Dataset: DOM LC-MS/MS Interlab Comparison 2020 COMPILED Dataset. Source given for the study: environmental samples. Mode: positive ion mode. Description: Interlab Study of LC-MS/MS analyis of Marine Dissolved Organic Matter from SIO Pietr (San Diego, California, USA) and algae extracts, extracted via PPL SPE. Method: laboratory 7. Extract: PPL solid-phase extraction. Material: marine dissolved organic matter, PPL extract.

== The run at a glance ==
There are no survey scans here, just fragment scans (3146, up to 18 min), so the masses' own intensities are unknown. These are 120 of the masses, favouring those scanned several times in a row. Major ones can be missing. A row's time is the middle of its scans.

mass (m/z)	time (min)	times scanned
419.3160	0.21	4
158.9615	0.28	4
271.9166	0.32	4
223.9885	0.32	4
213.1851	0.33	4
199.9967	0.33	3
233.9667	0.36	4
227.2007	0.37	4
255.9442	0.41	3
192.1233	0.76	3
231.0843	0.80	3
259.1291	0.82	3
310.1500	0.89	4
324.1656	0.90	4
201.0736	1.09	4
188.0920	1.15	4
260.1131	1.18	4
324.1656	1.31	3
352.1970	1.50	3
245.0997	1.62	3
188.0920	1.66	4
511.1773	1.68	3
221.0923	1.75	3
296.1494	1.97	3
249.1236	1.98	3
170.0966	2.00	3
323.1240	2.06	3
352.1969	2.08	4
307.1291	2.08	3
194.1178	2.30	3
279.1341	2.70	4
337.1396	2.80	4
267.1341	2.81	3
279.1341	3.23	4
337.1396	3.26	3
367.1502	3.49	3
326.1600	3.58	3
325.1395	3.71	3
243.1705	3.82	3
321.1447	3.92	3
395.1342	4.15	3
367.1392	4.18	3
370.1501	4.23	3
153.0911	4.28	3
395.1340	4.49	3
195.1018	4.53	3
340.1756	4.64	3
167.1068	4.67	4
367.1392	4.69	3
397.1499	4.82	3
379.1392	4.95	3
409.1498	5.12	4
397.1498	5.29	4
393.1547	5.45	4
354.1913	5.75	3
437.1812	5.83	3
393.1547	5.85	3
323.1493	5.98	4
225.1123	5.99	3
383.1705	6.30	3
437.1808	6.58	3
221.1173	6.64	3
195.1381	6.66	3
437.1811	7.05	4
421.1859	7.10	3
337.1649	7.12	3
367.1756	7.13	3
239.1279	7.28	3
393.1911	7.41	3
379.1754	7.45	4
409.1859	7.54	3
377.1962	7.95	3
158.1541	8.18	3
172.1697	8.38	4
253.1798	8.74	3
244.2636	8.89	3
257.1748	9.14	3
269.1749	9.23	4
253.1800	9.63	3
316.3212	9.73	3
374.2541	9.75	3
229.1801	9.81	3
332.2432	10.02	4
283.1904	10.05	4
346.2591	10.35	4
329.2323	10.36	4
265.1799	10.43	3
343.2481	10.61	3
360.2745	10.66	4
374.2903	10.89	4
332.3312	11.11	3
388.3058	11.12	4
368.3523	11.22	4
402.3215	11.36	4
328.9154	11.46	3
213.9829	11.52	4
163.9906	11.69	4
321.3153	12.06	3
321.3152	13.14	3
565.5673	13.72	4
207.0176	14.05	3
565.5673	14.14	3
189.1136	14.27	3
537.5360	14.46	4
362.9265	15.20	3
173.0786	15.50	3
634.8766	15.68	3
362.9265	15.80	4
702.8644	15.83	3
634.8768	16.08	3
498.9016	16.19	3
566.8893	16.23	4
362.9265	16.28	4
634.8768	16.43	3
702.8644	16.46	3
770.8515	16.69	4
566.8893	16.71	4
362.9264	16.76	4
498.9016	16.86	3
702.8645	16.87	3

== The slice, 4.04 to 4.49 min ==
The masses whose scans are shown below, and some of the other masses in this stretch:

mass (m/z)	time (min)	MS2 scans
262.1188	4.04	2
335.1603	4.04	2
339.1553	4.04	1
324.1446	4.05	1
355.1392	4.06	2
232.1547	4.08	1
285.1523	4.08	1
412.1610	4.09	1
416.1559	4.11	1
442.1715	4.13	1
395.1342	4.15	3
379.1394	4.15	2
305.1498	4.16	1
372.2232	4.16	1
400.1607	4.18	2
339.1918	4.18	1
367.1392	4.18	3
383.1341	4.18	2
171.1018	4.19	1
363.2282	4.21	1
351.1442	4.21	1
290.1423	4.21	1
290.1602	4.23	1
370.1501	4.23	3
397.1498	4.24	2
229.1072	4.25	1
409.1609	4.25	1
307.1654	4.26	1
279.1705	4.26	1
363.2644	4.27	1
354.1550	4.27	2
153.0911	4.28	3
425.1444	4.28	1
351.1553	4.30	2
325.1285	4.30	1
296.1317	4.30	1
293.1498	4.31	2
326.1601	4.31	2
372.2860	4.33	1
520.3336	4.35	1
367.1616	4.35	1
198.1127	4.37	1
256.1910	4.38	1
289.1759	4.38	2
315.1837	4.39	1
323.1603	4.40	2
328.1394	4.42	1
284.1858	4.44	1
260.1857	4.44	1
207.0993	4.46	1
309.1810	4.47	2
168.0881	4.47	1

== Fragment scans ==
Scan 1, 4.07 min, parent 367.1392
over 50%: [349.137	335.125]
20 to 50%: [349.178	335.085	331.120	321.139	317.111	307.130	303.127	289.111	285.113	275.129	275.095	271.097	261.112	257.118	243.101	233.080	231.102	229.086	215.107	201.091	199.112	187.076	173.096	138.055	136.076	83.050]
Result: Losses from the precursor: 2 H2O to 331.120, C6H12O6 to 187.076. By mass alone: 173.096 C12H13O+, 138.055 C7H8NO2+, 136.076 C8H10NO+, 83.050 C5H7O+. Often a marker: 136.076 (tyrosine immonium); isomers are possible.

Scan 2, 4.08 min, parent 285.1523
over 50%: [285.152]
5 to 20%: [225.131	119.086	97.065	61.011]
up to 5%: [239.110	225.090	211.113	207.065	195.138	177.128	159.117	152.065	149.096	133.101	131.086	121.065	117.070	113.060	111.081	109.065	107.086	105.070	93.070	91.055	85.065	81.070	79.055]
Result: Losses from the precursor: C2H4O2 to 225.131. Assigned ions: 225.131 C13H21OS+, 119.086 C9H11+. Ion formula probably C15H25O3S+.

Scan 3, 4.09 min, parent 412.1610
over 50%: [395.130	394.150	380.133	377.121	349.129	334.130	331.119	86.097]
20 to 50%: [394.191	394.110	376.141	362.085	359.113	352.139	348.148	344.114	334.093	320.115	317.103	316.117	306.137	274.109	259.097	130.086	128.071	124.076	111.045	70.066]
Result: Losses from the precursor: H2O to 394.150, 2 H2O to 376.141. Assigned ions: 394.150 C19H24NO8+, 349.129 C18H21O7+, 334.130 C17H20NO6+, 331.119 C18H19O6+. Ion formula probably C19H26NO9+.

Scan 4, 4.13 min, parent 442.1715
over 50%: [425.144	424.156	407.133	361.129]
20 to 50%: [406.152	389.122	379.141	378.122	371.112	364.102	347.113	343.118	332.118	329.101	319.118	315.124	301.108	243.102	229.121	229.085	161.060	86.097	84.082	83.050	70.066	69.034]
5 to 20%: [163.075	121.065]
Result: Losses from the precursor: 2 H2O to 406.152. By mass alone: 86.097 C5H12N+, 84.082 C5H10N+, 83.050 C5H7O+, 70.066 C4H8N+, 69.034 C4H5O+. Often a marker: 86.097 (leucine or isoleucine immonium), 84.082 (lysine or pipecolate immonium), 70.066 (proline immonium); isomers are possible.

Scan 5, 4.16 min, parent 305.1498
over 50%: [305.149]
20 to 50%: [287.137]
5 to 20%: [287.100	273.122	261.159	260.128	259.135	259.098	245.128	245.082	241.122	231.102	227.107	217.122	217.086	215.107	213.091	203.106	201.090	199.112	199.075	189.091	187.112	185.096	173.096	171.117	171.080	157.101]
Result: Losses from the precursor: CH3NO to 260.128. Composition C16H21N2O4+; not identified further. A better scan would help confirm this.

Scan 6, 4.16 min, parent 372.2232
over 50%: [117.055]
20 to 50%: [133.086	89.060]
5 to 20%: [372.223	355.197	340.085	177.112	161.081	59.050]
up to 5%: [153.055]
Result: Assigned product ions: 117.055 C5H9O3+, 89.060 C4H9O2+. [M+NH4]+ of C15H30O9, probably COC(=O)COCCOCCOCCOCCOCCOCCO. Likely class: Carboxylic acids and derivatives.
Ranked candidates for C15H30O9 [M+NH4]+: COC(=O)COCCOCCOCCOCCOCCOCCO, p=0.72; O=C(O)CCOCCOCCOCCOCCOCCOCCO, p=0.05; other, p=0.23

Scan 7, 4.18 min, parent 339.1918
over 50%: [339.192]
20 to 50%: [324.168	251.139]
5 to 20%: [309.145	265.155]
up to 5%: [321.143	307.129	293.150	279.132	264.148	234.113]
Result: Peaks explained: 309.145 C15H21N2O5+, 293.150 C15H21N2O4+, 265.155 C14H21N2O3+, 251.139 C13H19N2O3+. Ion formula probably C17H27N2O5+.

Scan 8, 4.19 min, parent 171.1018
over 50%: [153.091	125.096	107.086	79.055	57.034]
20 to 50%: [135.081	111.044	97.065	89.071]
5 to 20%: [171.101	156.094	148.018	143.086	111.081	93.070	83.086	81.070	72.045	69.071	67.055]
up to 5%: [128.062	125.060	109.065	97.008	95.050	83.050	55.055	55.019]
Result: Losses from the precursor: H2O to 153.091, 2 H2O to 135.081, CH2O2 to 125.096, CH2O2 + H2O to 107.086. Fragments: 153.091 C9H13O2+, 107.086 C8H11+, 79.055 C6H7+, 57.034 C3H5O+. Likely formula C9H14O3 ([M+H]+, ion C9H15O3+).
Ranked candidates for C9H14O3 [M+H]+: 5-(3-oxopentyl)oxolan-2-one, CCC(=O)CCC1CCC(=O)O1, p=0.10; other, p=0.90

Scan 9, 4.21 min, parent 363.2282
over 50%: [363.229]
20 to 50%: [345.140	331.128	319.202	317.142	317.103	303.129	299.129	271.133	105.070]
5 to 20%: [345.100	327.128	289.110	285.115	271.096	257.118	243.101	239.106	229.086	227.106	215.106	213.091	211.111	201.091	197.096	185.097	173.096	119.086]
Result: Ion formula probably C20H31N2O4+. Another ion of the same compound would help confirm this.

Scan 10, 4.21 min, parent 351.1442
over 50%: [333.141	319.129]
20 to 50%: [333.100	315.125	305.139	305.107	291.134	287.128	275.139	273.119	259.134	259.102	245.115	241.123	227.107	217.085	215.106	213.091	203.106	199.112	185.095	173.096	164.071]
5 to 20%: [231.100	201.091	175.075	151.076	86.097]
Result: Losses from the precursor: 2 H2O to 315.125, CH2O2 to 305.139, CH2O2 + H2O to 287.128. By mass alone: 173.096 C12H13O+, 86.097 C5H12N+. Often a marker: 86.097 (leucine or isoleucine immonium); isomers are possible.

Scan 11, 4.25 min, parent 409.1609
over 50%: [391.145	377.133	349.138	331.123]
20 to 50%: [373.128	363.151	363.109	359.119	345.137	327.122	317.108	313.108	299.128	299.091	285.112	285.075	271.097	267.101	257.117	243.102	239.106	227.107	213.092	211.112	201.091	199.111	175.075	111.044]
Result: By mass alone: 111.044 C6H7O2+.

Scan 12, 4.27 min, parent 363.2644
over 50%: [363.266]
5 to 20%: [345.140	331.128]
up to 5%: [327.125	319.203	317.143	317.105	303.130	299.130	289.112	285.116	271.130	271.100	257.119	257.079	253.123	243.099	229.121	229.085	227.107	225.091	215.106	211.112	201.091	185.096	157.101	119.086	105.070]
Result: By mass alone: 157.101 C12H13+, 119.086 C9H11+, 105.070 C8H9+.

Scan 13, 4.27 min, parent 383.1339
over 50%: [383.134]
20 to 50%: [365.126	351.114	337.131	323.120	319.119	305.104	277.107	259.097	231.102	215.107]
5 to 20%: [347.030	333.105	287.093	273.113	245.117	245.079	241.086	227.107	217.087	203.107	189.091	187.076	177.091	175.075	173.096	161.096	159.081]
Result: Losses from the precursor: CH2O2 + H2O to 319.119. Fragment formulas: 319.119 C17H19O6+, 259.097 C15H15O4+, 231.102 C14H15O3+, 217.087 C13H13O3+, 215.107 C14H15O2+, 177.091 C11H13O2+. Likely formula C18H22O9 ([M+H]+, ion C18H23O9+).

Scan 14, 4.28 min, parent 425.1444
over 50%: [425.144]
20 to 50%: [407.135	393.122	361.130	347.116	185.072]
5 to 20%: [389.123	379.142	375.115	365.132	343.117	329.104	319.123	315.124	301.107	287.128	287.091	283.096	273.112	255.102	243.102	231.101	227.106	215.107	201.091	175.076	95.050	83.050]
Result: Losses from the precursor: H2O to 407.135, CH2O2 + H2O to 361.130. By mass alone: 95.050 C6H7O+, 83.050 C5H7O+.

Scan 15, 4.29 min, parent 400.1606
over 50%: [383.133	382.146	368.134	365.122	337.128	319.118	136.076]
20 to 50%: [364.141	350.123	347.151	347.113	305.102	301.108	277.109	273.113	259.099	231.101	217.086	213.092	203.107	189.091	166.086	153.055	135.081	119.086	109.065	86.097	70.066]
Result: Appears at about the same time as scan 13, and together they fit one molecule, C18H22O9, as [M+H]+ there and [M+NH4]+ here. So this ion is probably C18H26NO9+.

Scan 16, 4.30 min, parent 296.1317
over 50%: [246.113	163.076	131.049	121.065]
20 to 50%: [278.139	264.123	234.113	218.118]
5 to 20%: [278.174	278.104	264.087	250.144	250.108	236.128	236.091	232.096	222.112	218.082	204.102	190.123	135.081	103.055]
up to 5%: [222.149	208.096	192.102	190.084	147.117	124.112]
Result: Ranked ion formulas (unconfirmed): C15H22NO3S+ 0.70. The first would be C15H21NO3S as [M+H]+. Assuming C15H22NO3S+: fragment formulas: 246.113 C14H16NO3+, 163.076 C10H11O2+, 131.049 C9H7O+, 121.065 C8H9O+.

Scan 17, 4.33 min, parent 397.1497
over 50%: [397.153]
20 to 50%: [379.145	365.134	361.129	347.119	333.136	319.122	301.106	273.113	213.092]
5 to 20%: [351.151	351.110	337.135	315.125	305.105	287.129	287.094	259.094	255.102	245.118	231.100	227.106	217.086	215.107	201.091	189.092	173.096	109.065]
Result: Losses from the precursor: 2 H2O to 361.129, C2H6O to 351.110, C6H12O6 to 217.086. Fragment formulas: 361.129 C19H21O7+, 273.113 C16H17O4+. Likely formula C19H24O9 ([M+H]+, ion C19H25O9+).

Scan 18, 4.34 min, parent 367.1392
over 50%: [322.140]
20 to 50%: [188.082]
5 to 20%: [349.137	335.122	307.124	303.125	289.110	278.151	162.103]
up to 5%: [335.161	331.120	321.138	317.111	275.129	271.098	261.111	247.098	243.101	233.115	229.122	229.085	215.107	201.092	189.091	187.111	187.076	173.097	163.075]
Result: Composition C18H23O8+; not identified further. A better scan would help confirm this.

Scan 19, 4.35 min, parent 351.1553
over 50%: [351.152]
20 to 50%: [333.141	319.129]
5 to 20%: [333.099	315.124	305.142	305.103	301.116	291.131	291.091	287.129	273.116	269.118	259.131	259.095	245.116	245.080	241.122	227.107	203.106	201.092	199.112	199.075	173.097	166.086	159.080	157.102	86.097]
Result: By mass alone: 157.102 C12H13+, 86.097 C5H12N+. Often a marker: 86.097 (leucine or isoleucine immonium); isomers are possible.

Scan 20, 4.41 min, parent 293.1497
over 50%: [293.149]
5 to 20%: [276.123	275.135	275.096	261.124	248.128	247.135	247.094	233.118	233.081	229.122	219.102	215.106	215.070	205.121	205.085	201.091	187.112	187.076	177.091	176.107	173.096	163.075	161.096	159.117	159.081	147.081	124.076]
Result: Losses from the precursor: NH3 to 276.123, CH4O to 261.124, CH3NO to 248.128. By mass alone: 173.096 C12H13O+, 159.081 C11H11O+, 147.081 C10H11O+, 124.076 C7H10NO+.

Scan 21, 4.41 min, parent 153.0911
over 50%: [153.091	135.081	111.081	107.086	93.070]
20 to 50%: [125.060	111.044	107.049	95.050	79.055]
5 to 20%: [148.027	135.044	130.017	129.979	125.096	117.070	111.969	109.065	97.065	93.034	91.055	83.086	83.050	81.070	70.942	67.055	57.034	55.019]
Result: Fragments: 111.081 C7H11O+, 93.070 C7H9+. Composition C9H13O2+; not identified further.

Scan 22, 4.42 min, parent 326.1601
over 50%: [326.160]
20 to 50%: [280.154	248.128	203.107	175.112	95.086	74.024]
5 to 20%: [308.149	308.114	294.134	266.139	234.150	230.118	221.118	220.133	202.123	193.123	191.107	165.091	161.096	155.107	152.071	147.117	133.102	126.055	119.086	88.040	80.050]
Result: Losses from the precursor: H2O to 308.149, CH4O to 294.134, CH2O2 to 280.154, C2H4O2 to 266.139. Assigned ions: 203.107 C13H15O2+, 175.112 C12H15O+, 95.086 C7H11+, 74.024 C2H4NO2+. Likely formula C16H23NO6 ([M+H]+, ion C16H24NO6+). Likely class: Carboxylic acids and derivatives.
Ranked candidates for C16H23NO6 [M+H]+: COC(=O)C(C)C=CC=C(C)C1CNC(C(=O)O)C1CC(=O)O (in silico), p=0.08; CC(=CC=CC(C)(C)C(=O)O)C1CNC(C(=O)O)C1CC(=O)O, p=0.04; COC(=O)C1NCC(C(C)=CC=CC(C)C(=O)O)C1CC(=O)O (in silico), p=0.03; COC(=O)CC1C(C(C)=CC=CC(C)C(=O)O)CNC1C(=O)O (in silico), p=0.03; other, p=0.82

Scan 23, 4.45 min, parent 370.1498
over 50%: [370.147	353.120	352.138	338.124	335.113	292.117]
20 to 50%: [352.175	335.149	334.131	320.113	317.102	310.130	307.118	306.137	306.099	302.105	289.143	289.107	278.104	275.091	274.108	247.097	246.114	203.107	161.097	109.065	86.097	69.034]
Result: Losses from the precursor: CH4O to 338.124, H2O + NH3 to 335.113, C2H4O2 to 310.130. By mass alone: 109.065 C7H9O+, 86.097 C5H12N+, 69.034 C4H5O+. Often a marker: 86.097 (leucine or isoleucine immonium); isomers are possible.

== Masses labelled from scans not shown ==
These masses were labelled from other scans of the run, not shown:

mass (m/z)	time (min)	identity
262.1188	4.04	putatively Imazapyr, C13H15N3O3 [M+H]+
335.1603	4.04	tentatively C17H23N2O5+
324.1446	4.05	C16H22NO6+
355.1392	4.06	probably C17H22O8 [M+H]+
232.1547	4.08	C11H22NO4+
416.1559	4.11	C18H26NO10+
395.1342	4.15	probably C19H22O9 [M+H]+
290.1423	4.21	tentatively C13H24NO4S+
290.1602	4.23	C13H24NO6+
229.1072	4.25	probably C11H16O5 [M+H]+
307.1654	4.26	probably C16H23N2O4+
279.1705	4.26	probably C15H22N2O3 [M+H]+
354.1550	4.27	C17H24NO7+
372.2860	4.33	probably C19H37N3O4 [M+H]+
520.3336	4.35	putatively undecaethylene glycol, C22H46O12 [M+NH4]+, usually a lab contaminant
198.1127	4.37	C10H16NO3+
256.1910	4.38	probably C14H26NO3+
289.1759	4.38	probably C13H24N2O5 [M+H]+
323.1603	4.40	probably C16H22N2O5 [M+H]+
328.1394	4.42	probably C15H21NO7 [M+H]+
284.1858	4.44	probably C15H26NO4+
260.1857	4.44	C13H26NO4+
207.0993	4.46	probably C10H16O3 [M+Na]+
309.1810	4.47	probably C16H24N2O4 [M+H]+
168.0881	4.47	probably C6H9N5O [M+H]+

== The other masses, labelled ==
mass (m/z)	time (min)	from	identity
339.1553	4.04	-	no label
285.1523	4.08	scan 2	tentatively C15H25O3S+
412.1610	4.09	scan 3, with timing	probably [M+NH4]+ of the molecule that gives 395.1342 (C19H22O9)
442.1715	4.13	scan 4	no label
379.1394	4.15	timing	probably [M+H-H2O]+ of the molecule that gives 397.1498 (C19H24O9)
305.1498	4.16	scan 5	probably C16H21N2O4+
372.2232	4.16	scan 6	likely COC(=O)COCCOCCOCCOCCOCCOCCO, C15H30O9 [M+NH4]+, usually a lab contaminant
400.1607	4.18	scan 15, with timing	probably [M+NH4]+ of the molecule that gives 383.1341 (C18H22O9)
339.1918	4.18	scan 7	tentatively C17H27N2O5+
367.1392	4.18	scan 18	probably C18H23O8+
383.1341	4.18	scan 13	probably C18H22O9 [M+H]+
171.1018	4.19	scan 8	probably C9H14O3 [M+H]+
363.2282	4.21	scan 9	tentatively C20H31N2O4+
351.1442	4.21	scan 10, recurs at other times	no label (perhaps background, or a peak's tail)
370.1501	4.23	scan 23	no label
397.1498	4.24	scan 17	probably C19H24O9 [M+H]+
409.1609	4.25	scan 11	no label
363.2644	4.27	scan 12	no label
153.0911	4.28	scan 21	C9H13O2+
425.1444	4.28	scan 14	no label
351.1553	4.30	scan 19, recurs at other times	no label (perhaps background, or a peak's tail)
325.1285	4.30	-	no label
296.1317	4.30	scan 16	no label
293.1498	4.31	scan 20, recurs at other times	no label (perhaps background, or a peak's tail)
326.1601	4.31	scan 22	probably C16H23NO6 [M+H]+
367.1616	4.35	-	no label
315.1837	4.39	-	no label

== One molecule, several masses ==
- At 4.15 min, 2 masses probably come from one molecule, C19H22O9: 395.1342 [M+H]+ and 412.1610 [M+NH4]+.
- At 4.18 min, 2 masses probably come from one molecule, C18H22O9: 383.1341 [M+H]+ and 400.1607 [M+NH4]+.
- At 4.24 min, 2 masses probably come from one molecule, C19H24O9: 397.1498 [M+H]+ and 379.1394 [M+H-H2O]+.